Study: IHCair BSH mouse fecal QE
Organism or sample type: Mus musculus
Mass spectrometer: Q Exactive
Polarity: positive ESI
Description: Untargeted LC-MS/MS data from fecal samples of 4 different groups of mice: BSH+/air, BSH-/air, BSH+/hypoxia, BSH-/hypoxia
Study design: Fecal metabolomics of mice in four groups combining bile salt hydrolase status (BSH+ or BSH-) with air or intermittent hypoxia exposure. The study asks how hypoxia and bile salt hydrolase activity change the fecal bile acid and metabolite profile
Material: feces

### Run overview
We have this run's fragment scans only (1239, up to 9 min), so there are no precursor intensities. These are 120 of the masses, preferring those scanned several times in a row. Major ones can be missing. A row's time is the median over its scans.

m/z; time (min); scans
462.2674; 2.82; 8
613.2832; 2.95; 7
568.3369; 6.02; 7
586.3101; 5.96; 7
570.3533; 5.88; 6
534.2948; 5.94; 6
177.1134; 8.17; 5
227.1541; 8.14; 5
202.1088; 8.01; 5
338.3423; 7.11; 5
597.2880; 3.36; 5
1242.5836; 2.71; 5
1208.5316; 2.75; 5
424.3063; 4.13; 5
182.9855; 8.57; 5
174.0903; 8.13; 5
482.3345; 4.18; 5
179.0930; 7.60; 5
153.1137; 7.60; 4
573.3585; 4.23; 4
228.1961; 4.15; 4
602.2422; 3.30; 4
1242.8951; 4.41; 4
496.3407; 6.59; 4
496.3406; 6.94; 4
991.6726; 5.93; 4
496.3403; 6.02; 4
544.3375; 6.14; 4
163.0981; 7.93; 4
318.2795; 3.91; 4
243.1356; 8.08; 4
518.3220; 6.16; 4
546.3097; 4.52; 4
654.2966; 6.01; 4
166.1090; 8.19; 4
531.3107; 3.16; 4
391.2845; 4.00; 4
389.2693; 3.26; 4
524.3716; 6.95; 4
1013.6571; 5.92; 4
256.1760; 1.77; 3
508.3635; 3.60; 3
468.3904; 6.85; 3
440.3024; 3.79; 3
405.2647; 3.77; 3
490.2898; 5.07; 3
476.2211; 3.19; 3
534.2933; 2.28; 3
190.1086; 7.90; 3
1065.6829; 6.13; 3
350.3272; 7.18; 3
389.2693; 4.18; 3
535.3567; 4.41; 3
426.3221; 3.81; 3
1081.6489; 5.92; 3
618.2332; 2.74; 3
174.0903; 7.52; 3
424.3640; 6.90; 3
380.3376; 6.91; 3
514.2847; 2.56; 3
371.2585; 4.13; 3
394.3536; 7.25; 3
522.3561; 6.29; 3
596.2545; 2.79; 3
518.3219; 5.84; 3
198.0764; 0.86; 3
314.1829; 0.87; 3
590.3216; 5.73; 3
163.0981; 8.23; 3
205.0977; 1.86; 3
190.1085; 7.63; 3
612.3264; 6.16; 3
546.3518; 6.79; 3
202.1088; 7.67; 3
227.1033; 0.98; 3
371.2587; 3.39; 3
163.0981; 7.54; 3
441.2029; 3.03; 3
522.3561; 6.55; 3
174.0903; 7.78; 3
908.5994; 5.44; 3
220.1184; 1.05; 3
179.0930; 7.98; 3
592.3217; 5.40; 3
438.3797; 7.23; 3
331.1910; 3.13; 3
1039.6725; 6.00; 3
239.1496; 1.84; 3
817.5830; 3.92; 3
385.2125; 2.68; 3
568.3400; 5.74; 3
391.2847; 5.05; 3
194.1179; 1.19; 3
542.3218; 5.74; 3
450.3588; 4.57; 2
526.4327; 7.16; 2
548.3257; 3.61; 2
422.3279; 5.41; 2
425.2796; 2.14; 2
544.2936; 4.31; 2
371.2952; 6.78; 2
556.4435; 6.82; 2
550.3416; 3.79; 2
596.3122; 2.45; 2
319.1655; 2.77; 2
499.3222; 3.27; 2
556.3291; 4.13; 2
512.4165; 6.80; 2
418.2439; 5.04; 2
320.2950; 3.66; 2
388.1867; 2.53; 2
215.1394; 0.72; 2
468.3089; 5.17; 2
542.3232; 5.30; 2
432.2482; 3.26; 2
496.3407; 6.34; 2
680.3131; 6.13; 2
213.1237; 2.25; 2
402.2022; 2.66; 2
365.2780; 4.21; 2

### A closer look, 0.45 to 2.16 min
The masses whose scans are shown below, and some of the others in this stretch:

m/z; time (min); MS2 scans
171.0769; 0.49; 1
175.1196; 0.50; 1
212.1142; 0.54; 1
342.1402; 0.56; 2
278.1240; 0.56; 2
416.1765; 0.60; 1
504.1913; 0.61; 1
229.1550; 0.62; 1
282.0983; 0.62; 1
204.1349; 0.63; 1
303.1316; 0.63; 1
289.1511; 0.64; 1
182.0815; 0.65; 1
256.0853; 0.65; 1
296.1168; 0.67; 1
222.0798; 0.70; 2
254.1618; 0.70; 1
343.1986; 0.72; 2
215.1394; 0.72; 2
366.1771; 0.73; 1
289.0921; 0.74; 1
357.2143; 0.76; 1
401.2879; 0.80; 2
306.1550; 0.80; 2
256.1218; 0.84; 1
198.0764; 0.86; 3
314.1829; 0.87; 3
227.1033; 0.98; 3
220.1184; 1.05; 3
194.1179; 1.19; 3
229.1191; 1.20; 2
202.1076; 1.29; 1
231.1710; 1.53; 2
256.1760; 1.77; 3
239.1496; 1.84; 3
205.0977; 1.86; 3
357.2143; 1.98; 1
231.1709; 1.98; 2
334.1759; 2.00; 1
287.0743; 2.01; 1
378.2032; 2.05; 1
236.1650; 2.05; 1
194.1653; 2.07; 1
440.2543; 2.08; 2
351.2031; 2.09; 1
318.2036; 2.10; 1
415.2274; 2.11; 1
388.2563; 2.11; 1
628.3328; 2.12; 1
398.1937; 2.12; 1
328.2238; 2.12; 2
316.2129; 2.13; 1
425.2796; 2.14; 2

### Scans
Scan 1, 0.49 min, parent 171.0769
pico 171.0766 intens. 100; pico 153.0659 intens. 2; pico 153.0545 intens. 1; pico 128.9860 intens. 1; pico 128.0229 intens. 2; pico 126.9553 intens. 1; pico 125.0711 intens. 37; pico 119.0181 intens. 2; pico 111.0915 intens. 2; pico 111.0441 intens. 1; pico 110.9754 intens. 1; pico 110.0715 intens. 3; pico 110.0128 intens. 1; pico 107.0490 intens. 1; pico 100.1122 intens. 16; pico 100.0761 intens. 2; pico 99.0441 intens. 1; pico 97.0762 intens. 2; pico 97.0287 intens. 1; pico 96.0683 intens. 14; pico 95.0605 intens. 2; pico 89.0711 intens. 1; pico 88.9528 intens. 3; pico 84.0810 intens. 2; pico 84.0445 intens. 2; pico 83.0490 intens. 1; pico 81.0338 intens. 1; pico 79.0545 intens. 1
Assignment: Tentatively 1-methyl-5-imidazolelactic acid, Cn1cncc1CC(O)C(=O)O (C7H10N2O3, [M+H]+). (p = 0.56). Likely class: Azoles.
Peaks: 171.0766 C7H11N2O3+ (precursor) | 153.0659 C7H9N2O2+ (H2O lost) | 125.0711 C6H9N2O+ (CH2O2 lost) | 100.0761 C5H10NO+ (C2HNO2 lost) | 97.0762 C5H9N2+ (C2H2O3 lost) | 95.0605 C5H7N2+ (C2H4O3 lost) | 84.0810 C5H10N+ (C2HNO3 lost) | 84.0445 C4H6NO+ (C3H5NO2 lost)
Candidates for C7H10N2O3 [M+H]+, with the chance of each: 1-methyl-5-imidazolelactic acid, Cn1cncc1CC(O)C(=O)O 56% | something else 44%

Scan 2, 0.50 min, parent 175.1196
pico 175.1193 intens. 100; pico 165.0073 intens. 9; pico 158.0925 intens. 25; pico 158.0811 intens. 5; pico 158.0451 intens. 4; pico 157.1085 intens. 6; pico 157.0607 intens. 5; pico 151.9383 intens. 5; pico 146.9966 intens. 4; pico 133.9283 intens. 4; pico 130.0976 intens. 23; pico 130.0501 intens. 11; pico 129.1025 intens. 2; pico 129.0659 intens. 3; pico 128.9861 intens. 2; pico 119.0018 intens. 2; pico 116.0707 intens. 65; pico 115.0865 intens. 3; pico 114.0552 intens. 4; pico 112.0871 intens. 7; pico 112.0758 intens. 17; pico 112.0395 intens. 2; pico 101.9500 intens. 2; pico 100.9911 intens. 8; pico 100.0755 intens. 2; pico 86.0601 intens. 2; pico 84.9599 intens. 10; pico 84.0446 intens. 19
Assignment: Tentatively Arginine, NC(N)=NCCCC(N)C(=O)O (C6H14N4O2, [M+H]+). (p = 0.56).
Peaks: 175.1193 C6H15N4O2+ (precursor) | 158.0925 C6H12N3O2+ (NH3 lost) | 157.1085 C6H13N4O+ (H2O lost) | 130.0976 C5H12N3O+ (CH3NO lost) | 129.0659 C5H9N2O2+ (CH6N2 lost) | 116.0707 C5H10NO2+ (CH5N3 lost) | 115.0865 C5H11N2O+ (CH4N2O lost) | 114.0552 C5H8NO2+ (CH7N3 lost) | 112.0871 C5H10N3+ (CH5NO2 lost) | 84.0446 C4H6NO+ (C2H9N3O lost)
Candidates for C6H14N4O2 [M+H]+, with the chance of each: Arginine, NC(N)=NCCCC(N)C(=O)O 56% | 2-amino-4-[carbamimidoyl(methyl)amino]butanoic acid, CN(CCC(N)C(=O)O)C(=N)N 4% | something else 40%

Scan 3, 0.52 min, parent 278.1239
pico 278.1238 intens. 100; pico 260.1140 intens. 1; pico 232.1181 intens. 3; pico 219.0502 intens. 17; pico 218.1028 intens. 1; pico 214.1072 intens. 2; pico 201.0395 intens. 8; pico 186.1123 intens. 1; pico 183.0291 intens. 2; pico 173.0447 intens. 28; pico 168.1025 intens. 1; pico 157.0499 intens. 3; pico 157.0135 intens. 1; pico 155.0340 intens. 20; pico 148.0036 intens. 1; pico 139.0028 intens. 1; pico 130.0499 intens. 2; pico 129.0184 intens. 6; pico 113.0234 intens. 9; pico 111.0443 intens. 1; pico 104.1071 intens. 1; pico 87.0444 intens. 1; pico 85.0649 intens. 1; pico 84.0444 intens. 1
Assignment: Tentatively C[N+](C)(C)CCOC(=O)CC(O)(CC(=O)O)C(=O)O (C11H20NO7, [M]+). (p = 0.59).
Peaks: 278.1238 C11H20NO7+ (precursor) | 232.1181 C10H18NO5+ (CH2O2 lost) | 219.0502 C8H11O7+ (C3H9N lost) | 218.1028 C9H16NO5+ (C2H4O2 lost) | 214.1072 C10H16NO4+ (CH2O2 + H2O lost) | 201.0395 C8H9O6+ | 183.0291 C8H7O5+ | 173.0447 C7H9O5+ (C4H11NO2 lost) | 157.0499 C7H9O4+ (C4H11NO3 lost) | 130.0499 C5H8NO3+ (C6H12O4 lost) | 129.0184 C5H5O4+ (C6H15NO3 lost) | 113.0234 C5H5O3+ (C6H15NO4 lost) | 111.0443 C6H7O2+ (C5H13NO5 lost) | 104.1071 C5H14NO+ (C6H6O6 lost) | 87.0444 C4H7O2+ (C7H13NO5 lost) | 85.0649 C5H9O+ (C6H11NO6 lost)
Candidates for C11H20NO7 [M]+, with the chance of each: C[N+](C)(C)CCOC(=O)CC(O)(CC(=O)O)C(=O)O 59% | C[N+](C)(C)CCOC(=O)C(O)(CC(=O)O)CC(=O)O 12% | C[N+](C)(C)CCOC(=O)CC(C(=O)O)C(O)C(=O)O 6% | something else 23%

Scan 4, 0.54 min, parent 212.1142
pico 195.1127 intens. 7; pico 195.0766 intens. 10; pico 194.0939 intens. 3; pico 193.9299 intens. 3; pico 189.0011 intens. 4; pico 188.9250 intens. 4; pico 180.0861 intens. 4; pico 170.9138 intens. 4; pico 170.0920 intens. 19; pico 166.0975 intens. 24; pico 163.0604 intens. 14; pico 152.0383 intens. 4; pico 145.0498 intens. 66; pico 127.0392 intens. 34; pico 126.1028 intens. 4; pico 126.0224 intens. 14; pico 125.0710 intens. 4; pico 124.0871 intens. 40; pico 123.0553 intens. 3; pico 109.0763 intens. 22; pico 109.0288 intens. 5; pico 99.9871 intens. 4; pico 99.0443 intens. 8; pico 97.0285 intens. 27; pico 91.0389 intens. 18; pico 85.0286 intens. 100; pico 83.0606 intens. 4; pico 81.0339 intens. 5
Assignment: [M+NH4]+ of C7H14O6; a weak lead is Methyl beta-galactoside, COC1OC(CO)C(O)C(O)C1O or something close to it. (p = 0.60). Likely class: Organooxygen compounds. This scan alone may not settle the call.
Peaks: 180.0861 C6H14NO5+ (CH4O lost) | 163.0604 C6H11O5+ | 145.0498 C6H9O4+ | 127.0392 C6H7O3+ | 109.0288 C6H5O2+ | 99.0443 C5H7O2+ | 97.0285 C5H5O2+ | 91.0389 C3H7O3+ (C4H11NO3 lost) | 85.0286 C4H5O2+ | 81.0339 C5H5O+

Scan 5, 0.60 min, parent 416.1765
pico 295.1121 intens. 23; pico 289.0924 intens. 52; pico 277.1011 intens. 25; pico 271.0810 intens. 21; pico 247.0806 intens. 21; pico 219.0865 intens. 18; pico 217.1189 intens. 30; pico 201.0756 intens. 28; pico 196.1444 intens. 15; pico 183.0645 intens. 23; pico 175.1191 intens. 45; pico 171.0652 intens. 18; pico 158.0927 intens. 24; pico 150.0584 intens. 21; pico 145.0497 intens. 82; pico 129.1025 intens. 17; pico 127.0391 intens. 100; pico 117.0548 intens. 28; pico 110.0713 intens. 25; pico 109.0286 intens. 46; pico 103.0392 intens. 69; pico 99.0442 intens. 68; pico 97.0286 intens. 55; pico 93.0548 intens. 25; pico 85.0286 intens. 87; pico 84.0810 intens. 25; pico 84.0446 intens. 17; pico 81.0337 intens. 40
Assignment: Ion formula probably C15H30NO12+. (p = 0.74).
Peaks: 289.0924 C12H17O8+ | 271.0810 C12H15O7+ | 219.0865 C9H15O6+ (C6H15NO6 lost) | 201.0756 C9H13O5+ | 183.0645 C9H11O4+ | 171.0652 C8H11O4+ | 145.0497 C6H9O4+ | 127.0391 C6H7O3+ | 117.0548 C5H9O3+ | 109.0286 C6H5O2+ | 103.0392 C4H7O3+ | 99.0442 C5H7O2+ | 97.0286 C5H5O2+ | 93.0548 C3H9O3+ | 85.0286 C4H5O2+ | 81.0337 C5H5O+

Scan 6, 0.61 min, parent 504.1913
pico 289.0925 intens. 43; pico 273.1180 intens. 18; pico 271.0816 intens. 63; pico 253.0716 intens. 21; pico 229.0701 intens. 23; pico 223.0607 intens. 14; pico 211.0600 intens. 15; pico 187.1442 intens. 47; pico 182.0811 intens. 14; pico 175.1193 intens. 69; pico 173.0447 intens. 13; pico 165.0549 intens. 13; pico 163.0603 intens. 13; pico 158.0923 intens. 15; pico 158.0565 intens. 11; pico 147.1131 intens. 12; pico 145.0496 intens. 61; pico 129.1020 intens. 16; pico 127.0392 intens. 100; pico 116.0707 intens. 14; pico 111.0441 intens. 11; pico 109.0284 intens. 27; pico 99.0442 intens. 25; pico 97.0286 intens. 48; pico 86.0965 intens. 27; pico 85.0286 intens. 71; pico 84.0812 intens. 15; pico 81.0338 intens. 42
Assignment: Ion formula probably C18H34NO15+. This scan alone may not settle the call. (p = 0.72).
Peaks: 273.1180 C9H21O9+ | 271.0816 C12H15O7+ | 253.0716 C12H13O6+ | 229.0701 C10H13O6+ | 223.0607 C11H11O5+ | 211.0600 C10H11O5+ | 182.0811 C9H12NO3+ | 173.0447 C7H9O5+ | 165.0549 C9H9O3+ | 163.0603 C6H11O5+ | 145.0496 C6H9O4+ | 127.0392 C6H7O3+ | 111.0441 C6H7O2+ | 109.0284 C6H5O2+ | 99.0442 C5H7O2+ | 97.0286 C5H5O2+ | 85.0286 C4H5O2+ | 81.0338 C5H5O+

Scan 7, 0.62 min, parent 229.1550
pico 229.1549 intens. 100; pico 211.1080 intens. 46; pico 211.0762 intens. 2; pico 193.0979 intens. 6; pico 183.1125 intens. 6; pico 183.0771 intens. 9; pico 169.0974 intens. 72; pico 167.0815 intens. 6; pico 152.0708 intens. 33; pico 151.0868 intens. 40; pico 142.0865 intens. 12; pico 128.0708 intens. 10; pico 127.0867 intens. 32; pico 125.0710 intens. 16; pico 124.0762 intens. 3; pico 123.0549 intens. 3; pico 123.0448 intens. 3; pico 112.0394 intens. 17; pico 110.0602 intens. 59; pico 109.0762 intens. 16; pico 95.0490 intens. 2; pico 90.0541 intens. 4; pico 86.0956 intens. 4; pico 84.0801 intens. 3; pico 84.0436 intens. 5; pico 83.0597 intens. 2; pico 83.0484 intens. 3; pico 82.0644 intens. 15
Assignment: Ion formula probably C11H21N2O3+. (p = 0.51).
Peaks: 229.1549 C11H21N2O3+ (precursor) | 183.1125 C9H15N2O2+ (C2H6O lost) | 169.0974 C8H13N2O2+ (C3H8O lost) | 167.0815 C8H11N2O2+ | 152.0708 C8H10NO2+ | 151.0868 C8H11N2O+ | 142.0865 C7H12NO2+ (C4H9NO lost) | 128.0708 C6H10NO2+ (C5H11NO lost) | 127.0867 C6H11N2O+ (C5H10O2 lost) | 125.0710 C6H9N2O+ (C5H12O2 lost) | 124.0762 C7H10NO+ (C4H11NO2 lost) | 123.0549 C6H7N2O+ | 112.0394 C5H6NO2+ (C6H15NO lost) | 110.0602 C6H8NO+ (C5H13NO2 lost) | 109.0762 C6H9N2+ (C5H12O3 lost) | 90.0541 C3H8NO2+ (C8H13NO lost) | 86.0956 C5H12N+ (C6H9NO3 lost) | 84.0436 C4H6NO+ (C7H15NO2 lost) | 82.0644 C5H8N+ (C6H13NO3 lost)

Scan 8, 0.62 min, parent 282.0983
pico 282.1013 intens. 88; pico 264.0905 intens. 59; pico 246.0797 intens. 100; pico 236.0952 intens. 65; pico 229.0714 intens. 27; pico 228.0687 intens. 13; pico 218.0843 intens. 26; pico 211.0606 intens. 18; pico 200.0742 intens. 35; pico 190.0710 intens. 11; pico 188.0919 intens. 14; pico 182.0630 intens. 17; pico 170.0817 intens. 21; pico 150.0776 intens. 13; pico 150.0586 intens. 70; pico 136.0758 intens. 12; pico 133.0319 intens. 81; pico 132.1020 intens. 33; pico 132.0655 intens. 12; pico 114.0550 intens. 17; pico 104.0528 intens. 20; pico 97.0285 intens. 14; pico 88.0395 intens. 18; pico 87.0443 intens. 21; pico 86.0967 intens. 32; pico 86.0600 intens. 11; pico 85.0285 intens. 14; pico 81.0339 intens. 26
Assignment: Ion formula probably C10H20NO6S+. (p = 0.73).
Peaks: 282.1013 C10H20NO6S+ (precursor) | 264.0905 C10H18NO5S+ (H2O lost) | 246.0797 C10H16NO4S+ (2 H2O lost) | 236.0952 C9H18NO4S+ (CH2O2 lost) | 228.0687 C10H14NO3S+ (3 H2O lost) | 218.0843 C9H16NO3S+ (CH2O2 + H2O lost) | 200.0742 C9H14NO2S+ | 190.0710 C7H12NO5+ (C3H8OS lost) | 188.0919 C8H14NO4+ (C2H6O2S lost) | 182.0630 C9H12NOS+ | 170.0817 C8H12NO3+ | 150.0586 C5H12NO2S+ (C5H8O4 lost) | 136.0758 C8H10NO+ | 133.0319 C5H9O2S+ (C5H11NO4 lost) | 132.1020 C6H14NO2+ (C4H6O4S lost) | 132.0655 C5H10NO3+ (C5H10O3S lost) | 114.0550 C5H8NO2+ (C5H12O4S lost) | 104.0528 C4H10NS+ (C6H10O6 lost) | 97.0285 C5H5O2+ | 88.0395 C3H6NO2+ (C7H14O4S lost) | 87.0443 C4H7O2+ (C6H13NO4S lost) | 86.0967 C5H12N+ (C5H8O6S lost) | 86.0600 C4H8NO+ (C6H12O5S lost) | 85.0285 C4H5O2+ (C6H15NO4S lost) | 81.0339 C5H5O+

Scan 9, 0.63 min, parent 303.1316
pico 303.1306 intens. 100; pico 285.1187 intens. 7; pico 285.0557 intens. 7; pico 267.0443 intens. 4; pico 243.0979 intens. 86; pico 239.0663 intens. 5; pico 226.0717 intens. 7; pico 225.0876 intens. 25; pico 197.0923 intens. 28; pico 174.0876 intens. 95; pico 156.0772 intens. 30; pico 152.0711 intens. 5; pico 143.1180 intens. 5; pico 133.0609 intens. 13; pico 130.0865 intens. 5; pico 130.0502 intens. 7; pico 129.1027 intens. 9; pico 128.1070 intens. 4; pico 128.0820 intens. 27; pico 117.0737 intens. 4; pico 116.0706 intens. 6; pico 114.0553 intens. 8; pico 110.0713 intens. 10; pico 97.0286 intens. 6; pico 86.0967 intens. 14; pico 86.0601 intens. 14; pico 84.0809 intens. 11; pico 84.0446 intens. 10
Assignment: Fragments with one fitting formula: 152.0711 C8H10NO2+, 130.0865 C6H12NO2+, 130.0502 C5H8NO3+, 129.1027 C6H13N2O+, 116.0706 C5H10NO2+, 114.0553 C5H8NO2+, 110.0713 C5H8N3+, 97.0286 C5H5O2+, 86.0967 C5H12N+, 86.0601 C4H8NO+, 84.0809 C5H10N+, 84.0446 C4H6NO+. Tentative formulas, best first: C11H19N4O6+, score 0.35. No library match.

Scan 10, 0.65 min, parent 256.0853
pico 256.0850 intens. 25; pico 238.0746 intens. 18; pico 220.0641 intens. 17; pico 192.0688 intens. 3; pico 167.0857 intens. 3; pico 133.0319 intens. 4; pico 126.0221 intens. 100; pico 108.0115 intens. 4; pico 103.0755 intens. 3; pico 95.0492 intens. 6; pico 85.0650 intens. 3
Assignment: Likely CC(C)(CO)C(O)C(=O)NCCS(=O)(=O)O (C8H17NO6S, [M+H]+). (p = 0.74). Likely class: Fatty Acyls.
Peaks: 256.0850 C8H18NO6S+ (precursor) | 238.0746 C8H16NO5S+ (H2O lost) | 220.0641 C8H14NO4S+ (2 H2O lost) | 133.0319 C5H9O2S+ (C3H9NO4 lost) | 126.0221 C2H8NO3S+ (C6H10O3 lost) | 108.0115 C2H6NO2S+ (C6H12O4 lost) | 95.0492 C6H7O+
Candidates for C8H17NO6S [M+H]+, with the chance of each: CC(C)(CO)C(O)C(=O)NCCS(=O)(=O)O 74% | something else 26%

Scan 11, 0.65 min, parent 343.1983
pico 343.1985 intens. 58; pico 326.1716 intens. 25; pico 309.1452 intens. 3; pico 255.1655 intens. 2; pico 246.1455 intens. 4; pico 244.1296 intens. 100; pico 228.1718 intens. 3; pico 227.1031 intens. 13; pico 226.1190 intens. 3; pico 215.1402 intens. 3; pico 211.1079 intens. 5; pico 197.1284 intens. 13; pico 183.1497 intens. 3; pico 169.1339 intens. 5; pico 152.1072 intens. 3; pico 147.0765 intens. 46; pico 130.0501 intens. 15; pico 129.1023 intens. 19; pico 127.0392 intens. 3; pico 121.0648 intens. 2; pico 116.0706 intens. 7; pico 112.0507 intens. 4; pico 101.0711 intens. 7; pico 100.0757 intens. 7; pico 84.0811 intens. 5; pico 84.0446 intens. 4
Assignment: [M+H]+ of C15H26N4O5; a weak lead is Val-Pro-Gln, CC(C)C(N)C(=O)N1CCCC1C(=O)NC(CCC(N)=O)C(=O)O or something close to it. (p = 0.55).
Peaks: 343.1985 C15H27N4O5+ (precursor) | 326.1716 C15H24N3O5+ (NH3 lost) | 244.1296 C10H18N3O4+ (C5H9NO lost) | 227.1031 C10H15N2O4+ (C5H12N2O lost) | 211.1079 C10H15N2O3+ (C5H12N2O2 lost) | 197.1284 C10H17N2O2+ (C5H10N2O3 lost) | 169.1339 C9H17N2O+ (C6H10N2O4 lost) | 147.0765 C5H11N2O3+ (C10H16N2O2 lost) | 130.0501 C5H8NO3+ | 129.1023 C6H13N2O+ | 116.0706 C5H10NO2+ | 101.0711 C4H9N2O+ | 100.0757 C5H10NO+ | 84.0811 C5H10N+ | 84.0446 C4H6NO+

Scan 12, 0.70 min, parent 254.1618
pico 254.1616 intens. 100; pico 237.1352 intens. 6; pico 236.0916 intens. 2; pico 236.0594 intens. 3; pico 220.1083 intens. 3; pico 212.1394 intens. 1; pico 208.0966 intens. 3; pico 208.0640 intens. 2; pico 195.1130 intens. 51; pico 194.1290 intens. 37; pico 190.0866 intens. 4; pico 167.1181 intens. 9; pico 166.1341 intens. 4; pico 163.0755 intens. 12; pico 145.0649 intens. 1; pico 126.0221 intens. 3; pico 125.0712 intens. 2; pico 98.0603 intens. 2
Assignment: [M+H]+ of C11H19N5O2; a weak lead is Verpacamide A, NC(N)=NCCCC1NC(=O)C2CCCN2C1=O or something close to it. (p = 0.56). Likely class: Carboxylic acids and derivatives.
Peaks: 254.1616 C11H20N5O2+ (precursor) | 237.1352 C11H17N4O2+ (NH3 lost) | 195.1130 C10H15N2O2+ (CH5N3 lost) | 194.1290 C10H16N3O+ (CH4N2O lost) | 167.1181 C9H15N2O+ (C2H5N3O lost) | 166.1341 C9H16N3+ (C2H4N2O2 lost) | 98.0603 C5H8NO+ (C6H12N4O lost)

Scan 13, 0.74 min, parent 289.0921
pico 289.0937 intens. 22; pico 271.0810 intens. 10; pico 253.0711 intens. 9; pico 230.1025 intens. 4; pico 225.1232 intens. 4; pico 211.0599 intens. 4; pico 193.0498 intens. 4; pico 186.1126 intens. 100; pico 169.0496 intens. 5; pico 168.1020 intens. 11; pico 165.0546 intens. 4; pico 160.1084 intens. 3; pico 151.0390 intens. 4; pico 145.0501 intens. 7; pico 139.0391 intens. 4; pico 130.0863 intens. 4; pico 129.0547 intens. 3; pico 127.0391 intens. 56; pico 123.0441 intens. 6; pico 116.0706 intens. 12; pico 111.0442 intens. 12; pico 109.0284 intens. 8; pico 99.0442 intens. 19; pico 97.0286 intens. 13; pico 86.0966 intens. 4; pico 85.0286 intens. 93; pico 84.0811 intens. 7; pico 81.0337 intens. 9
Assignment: Ion formula C12H17O8+; adduct and structure open. (p = 0.99).
Peaks: 289.0937 C12H17O8+ (precursor) | 271.0810 C12H15O7+ (H2O lost) | 253.0711 C12H13O6+ (2 H2O lost) | 193.0498 C10H9O4+ | 169.0496 C8H9O4+ (C4H8O4 lost) | 165.0546 C9H9O3+ (C3H8O5 lost) | 145.0501 C6H9O4+ (C6H8O4 lost) | 139.0391 C7H7O3+ (C5H10O5 lost) | 127.0391 C6H7O3+ (C6H10O5 lost) | 123.0441 C7H7O2+ (C5H10O6 lost) | 111.0442 C6H7O2+ (C6H10O6 lost) | 109.0284 C6H5O2+ (C6H12O6 lost) | 99.0442 C5H7O2+ (C7H10O6 lost) | 97.0286 C5H5O2+ (C7H12O6 lost) | 85.0286 C4H5O2+ | 81.0337 C5H5O+

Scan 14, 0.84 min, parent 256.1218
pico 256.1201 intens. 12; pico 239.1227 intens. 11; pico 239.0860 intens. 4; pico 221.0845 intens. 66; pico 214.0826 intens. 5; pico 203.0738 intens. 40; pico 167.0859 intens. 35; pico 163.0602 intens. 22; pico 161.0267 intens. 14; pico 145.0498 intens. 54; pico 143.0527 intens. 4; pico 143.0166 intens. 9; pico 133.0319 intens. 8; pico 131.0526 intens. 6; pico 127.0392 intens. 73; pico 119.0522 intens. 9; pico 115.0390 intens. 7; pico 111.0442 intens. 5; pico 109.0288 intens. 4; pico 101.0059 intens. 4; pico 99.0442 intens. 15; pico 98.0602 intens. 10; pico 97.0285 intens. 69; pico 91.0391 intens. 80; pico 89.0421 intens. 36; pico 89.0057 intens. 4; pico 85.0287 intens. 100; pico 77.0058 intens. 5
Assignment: Tentatively IPTG, CC(C)SC1OC(CO)C(O)C(O)C1O (C9H18O5S, [M+NH4]+). (p = 0.58). Likely class: Organooxygen compounds.
Peaks: 256.1201 C9H22NO5S+ (precursor) | 221.0845 C9H17O4S+ (H2O + NH3 lost) | 203.0738 C9H15O3S+ (2 H2O + NH3 lost) | 163.0602 C6H11O5+ | 161.0267 C6H9O3S+ | 145.0498 C6H9O4+ | 143.0527 C7H11OS+ | 143.0166 C6H7O2S+ | 133.0319 C5H9O2S+ | 131.0526 C6H11OS+ | 127.0392 C6H7O3+ | 119.0522 C5H11OS+ (C4H11NO4 lost) | 115.0390 C5H7O3+ | 111.0442 C6H7O2+ | 101.0059 C4H5OS+ | 99.0442 C5H7O2+ | 97.0285 C5H5O2+ | 91.0391 C3H7O3+ (C6H15NO2S lost) | 89.0421 C4H9S+ (C5H13NO5 lost) | 85.0287 C4H5O2+ | 77.0058 C2H5OS+ (C7H17NO4 lost)
Candidates for C9H18O5S [M+NH4]+, with the chance of each: IPTG, CC(C)SC1OC(CO)C(O)C(O)C1O 58% | 2-(hydroxymethyl)-6-propylsulfanyloxane-3,4,5-triol, CCCSC1OC(CO)C(O)C(O)C1O 11% | CC(C)SC1OC(C(O)CO)C(O)C1O 4% | CCCSC1OC(C(O)CO)C(O)C1O 3% | something else 24%

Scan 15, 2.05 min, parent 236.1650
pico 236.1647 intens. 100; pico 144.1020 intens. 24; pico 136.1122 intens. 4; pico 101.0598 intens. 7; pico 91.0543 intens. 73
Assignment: Likely formula C14H22NO2 ([M]+, ion C14H22NO2+). (p = 0.72).
Peaks: 236.1647 C14H22NO2+ (precursor) | 144.1020 C7H14NO2+ (C7H8 lost) | 136.1122 C9H14N+ (C5H8O2 lost) | 101.0598 C5H9O2+ (C9H13N lost) | 91.0543 C7H7+ (C7H15NO2 lost)
Candidates for C14H22NO2 [M]+, with the chance of each: C[N+](C)(CCCCC(=O)O)Cc1ccccc1 (in silico) 17% | something else 83%

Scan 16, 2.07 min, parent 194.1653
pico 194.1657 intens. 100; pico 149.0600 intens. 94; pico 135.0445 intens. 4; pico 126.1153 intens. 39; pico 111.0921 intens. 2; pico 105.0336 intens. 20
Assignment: Ion formula probably C11H20N3+. This spectrum alone may not be enough to confirm it.

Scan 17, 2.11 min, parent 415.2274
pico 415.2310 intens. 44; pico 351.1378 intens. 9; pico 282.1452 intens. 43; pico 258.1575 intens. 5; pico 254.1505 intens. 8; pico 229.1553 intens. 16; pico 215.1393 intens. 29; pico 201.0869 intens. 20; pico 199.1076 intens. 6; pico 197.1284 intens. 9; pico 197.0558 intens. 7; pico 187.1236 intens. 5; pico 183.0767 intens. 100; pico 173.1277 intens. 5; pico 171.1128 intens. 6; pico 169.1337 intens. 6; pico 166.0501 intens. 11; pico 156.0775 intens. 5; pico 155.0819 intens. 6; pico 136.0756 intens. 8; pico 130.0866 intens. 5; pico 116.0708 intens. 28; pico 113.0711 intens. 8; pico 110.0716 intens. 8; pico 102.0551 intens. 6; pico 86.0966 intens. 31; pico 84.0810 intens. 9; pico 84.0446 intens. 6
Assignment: Fragments with one fitting formula: 155.0819 C7H11N2O2+, 130.0866 C6H12NO2+, 116.0708 C5H10NO2+, 113.0711 C5H9N2O+, 102.0551 C4H8NO2+, 86.0966 C5H12N+, 84.0810 C5H10N+, 84.0446 C4H6NO+. Often a marker: 86.0966 (leucine or isoleucine immonium); isomers are possible. Tentative formulas, best first: C20H35N2O5S+, score 0.12. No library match.

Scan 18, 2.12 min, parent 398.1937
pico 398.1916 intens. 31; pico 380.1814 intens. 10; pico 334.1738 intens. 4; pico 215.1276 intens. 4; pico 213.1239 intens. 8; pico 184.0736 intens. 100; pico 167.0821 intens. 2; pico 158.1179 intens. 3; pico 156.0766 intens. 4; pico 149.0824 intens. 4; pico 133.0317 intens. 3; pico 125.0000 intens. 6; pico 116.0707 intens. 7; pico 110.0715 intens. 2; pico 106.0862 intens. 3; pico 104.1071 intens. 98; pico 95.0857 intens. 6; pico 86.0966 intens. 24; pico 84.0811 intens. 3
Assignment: Tentatively the lipid LPC 8:1;O (C16H32NO8P, [M+H]+). This scan alone may not settle the call. (p = 0.52).
Peaks: 398.1916 C16H33NO8P+ (precursor) | 184.0736 C5H15NO4P+ | 125.0000 C2H6O4P+ | 116.0707 C5H10NO2+ | 104.1071 C5H14NO+ | 95.0857 C7H11+ | 86.0966 C5H12N+

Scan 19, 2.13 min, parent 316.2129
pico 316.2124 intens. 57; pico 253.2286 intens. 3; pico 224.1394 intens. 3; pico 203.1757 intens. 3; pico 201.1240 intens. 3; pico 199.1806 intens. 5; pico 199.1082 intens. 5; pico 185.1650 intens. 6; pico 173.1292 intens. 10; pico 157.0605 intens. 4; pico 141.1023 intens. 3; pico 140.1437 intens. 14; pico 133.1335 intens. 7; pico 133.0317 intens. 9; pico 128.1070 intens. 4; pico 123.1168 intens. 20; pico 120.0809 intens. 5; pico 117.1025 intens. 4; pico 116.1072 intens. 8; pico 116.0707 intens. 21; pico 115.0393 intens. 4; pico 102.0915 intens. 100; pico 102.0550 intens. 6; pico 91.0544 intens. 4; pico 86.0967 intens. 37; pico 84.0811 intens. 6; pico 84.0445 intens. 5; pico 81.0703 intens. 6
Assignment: Likely formula C16H29NO5 ([M+H]+, ion C16H30NO5+). This scan alone may not settle the call. (p = 0.82).
Peaks: 316.2124 C16H30NO5+ (precursor) | 140.1437 C9H18N+ (C7H12O5 lost) | 123.1168 C9H15+ (C7H15NO5 lost) | 120.0809 C8H10N+ | 116.1072 C6H14NO+ | 116.0707 C5H10NO2+ | 115.0393 C5H7O3+ | 102.0915 C5H12NO+ | 102.0550 C4H8NO2+ | 91.0544 C7H7+ | 86.0967 C5H12N+ | 84.0811 C5H10N+ | 84.0445 C4H6NO+ | 81.0703 C6H9+
Candidates for C16H29NO5 [M+H]+, with the chance of each: COC(=O)CCC(=O)OCCN1C(C)(C)CC(O)CC1(C)C 9% | CC1(C)CC(OC(=O)CCCC(=O)O)CC(C)(C)N1CCO (in silico) 3% | something else 88%

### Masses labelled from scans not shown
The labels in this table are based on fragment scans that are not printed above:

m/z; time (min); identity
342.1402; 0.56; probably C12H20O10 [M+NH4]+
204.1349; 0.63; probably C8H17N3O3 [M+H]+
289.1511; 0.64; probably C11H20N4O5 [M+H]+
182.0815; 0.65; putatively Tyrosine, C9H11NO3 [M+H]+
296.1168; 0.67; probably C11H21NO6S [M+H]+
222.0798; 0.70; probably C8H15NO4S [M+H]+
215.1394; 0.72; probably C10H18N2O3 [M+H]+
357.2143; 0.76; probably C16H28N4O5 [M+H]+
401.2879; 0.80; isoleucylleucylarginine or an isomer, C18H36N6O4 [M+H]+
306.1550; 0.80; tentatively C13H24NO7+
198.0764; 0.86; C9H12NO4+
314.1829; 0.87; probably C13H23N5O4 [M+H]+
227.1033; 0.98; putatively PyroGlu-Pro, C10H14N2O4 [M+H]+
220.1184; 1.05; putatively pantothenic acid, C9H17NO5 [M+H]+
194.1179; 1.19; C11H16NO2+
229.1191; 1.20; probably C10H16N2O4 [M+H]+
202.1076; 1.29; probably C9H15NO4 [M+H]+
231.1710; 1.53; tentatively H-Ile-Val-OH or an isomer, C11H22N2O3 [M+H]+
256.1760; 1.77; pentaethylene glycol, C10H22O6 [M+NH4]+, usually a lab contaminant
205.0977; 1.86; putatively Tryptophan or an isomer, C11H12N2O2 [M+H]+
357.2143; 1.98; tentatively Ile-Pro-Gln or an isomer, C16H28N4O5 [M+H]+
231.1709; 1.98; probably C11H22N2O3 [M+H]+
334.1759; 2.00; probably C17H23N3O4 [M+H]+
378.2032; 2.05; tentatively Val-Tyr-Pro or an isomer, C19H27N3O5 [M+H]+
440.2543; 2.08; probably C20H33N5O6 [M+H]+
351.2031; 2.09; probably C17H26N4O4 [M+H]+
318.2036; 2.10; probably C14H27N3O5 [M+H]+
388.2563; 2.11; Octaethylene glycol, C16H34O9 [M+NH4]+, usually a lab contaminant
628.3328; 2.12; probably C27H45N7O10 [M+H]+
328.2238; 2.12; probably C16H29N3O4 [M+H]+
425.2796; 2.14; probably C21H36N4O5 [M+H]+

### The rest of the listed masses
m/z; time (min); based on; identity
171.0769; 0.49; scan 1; tentatively 1-methyl-5-imidazolelactic acid, C7H10N2O3 [M+H]+
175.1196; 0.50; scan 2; tentatively Arginine, C6H14N4O2 [M+H]+
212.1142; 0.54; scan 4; tentatively Methyl beta-galactoside or an isomer, C7H14O6 [M+NH4]+
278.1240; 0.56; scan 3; tentatively C[N+](C)(C)CCOC(=O)CC(O)(CC(=O)O)C(=O)O, C11H20NO7 [M]+
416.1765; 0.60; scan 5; tentatively C15H30NO12+
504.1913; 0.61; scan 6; tentatively C18H34NO15+
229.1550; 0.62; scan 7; tentatively C11H21N2O3+
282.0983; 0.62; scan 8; tentatively C10H20NO6S+
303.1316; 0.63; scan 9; unknown
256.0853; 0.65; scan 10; likely CC(C)(CO)C(O)C(=O)NCCS(=O)(=O)O, C8H17NO6S [M+H]+
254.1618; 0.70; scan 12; tentatively Verpacamide A or an isomer, C11H19N5O2 [M+H]+
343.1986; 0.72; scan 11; tentatively Val-Pro-Gln or an isomer, C15H26N4O5 [M+H]+
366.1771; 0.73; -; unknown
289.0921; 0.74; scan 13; C12H17O8+
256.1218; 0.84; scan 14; tentatively IPTG, C9H18O5S [M+NH4]+, usually a lab contaminant
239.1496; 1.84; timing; probably [M+H]+ of the molecule that gives 256.1760 (pentaethylene glycol), usually a lab contaminant
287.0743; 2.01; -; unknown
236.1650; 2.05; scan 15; probably C14H22NO2 [M]+
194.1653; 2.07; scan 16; tentatively C11H20N3+
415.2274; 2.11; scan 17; unknown
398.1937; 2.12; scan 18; tentatively LPC 8:1;O, C16H32NO8P [M+H]+
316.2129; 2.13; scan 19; probably C16H29NO5 [M+H]+

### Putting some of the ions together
- At 1.77 min, 2 masses probably come from one molecule, pentaethylene glycol (C10H22O6), usually a lab contaminant: 256.1760 [M+NH4]+ and 239.1496 [M+H]+.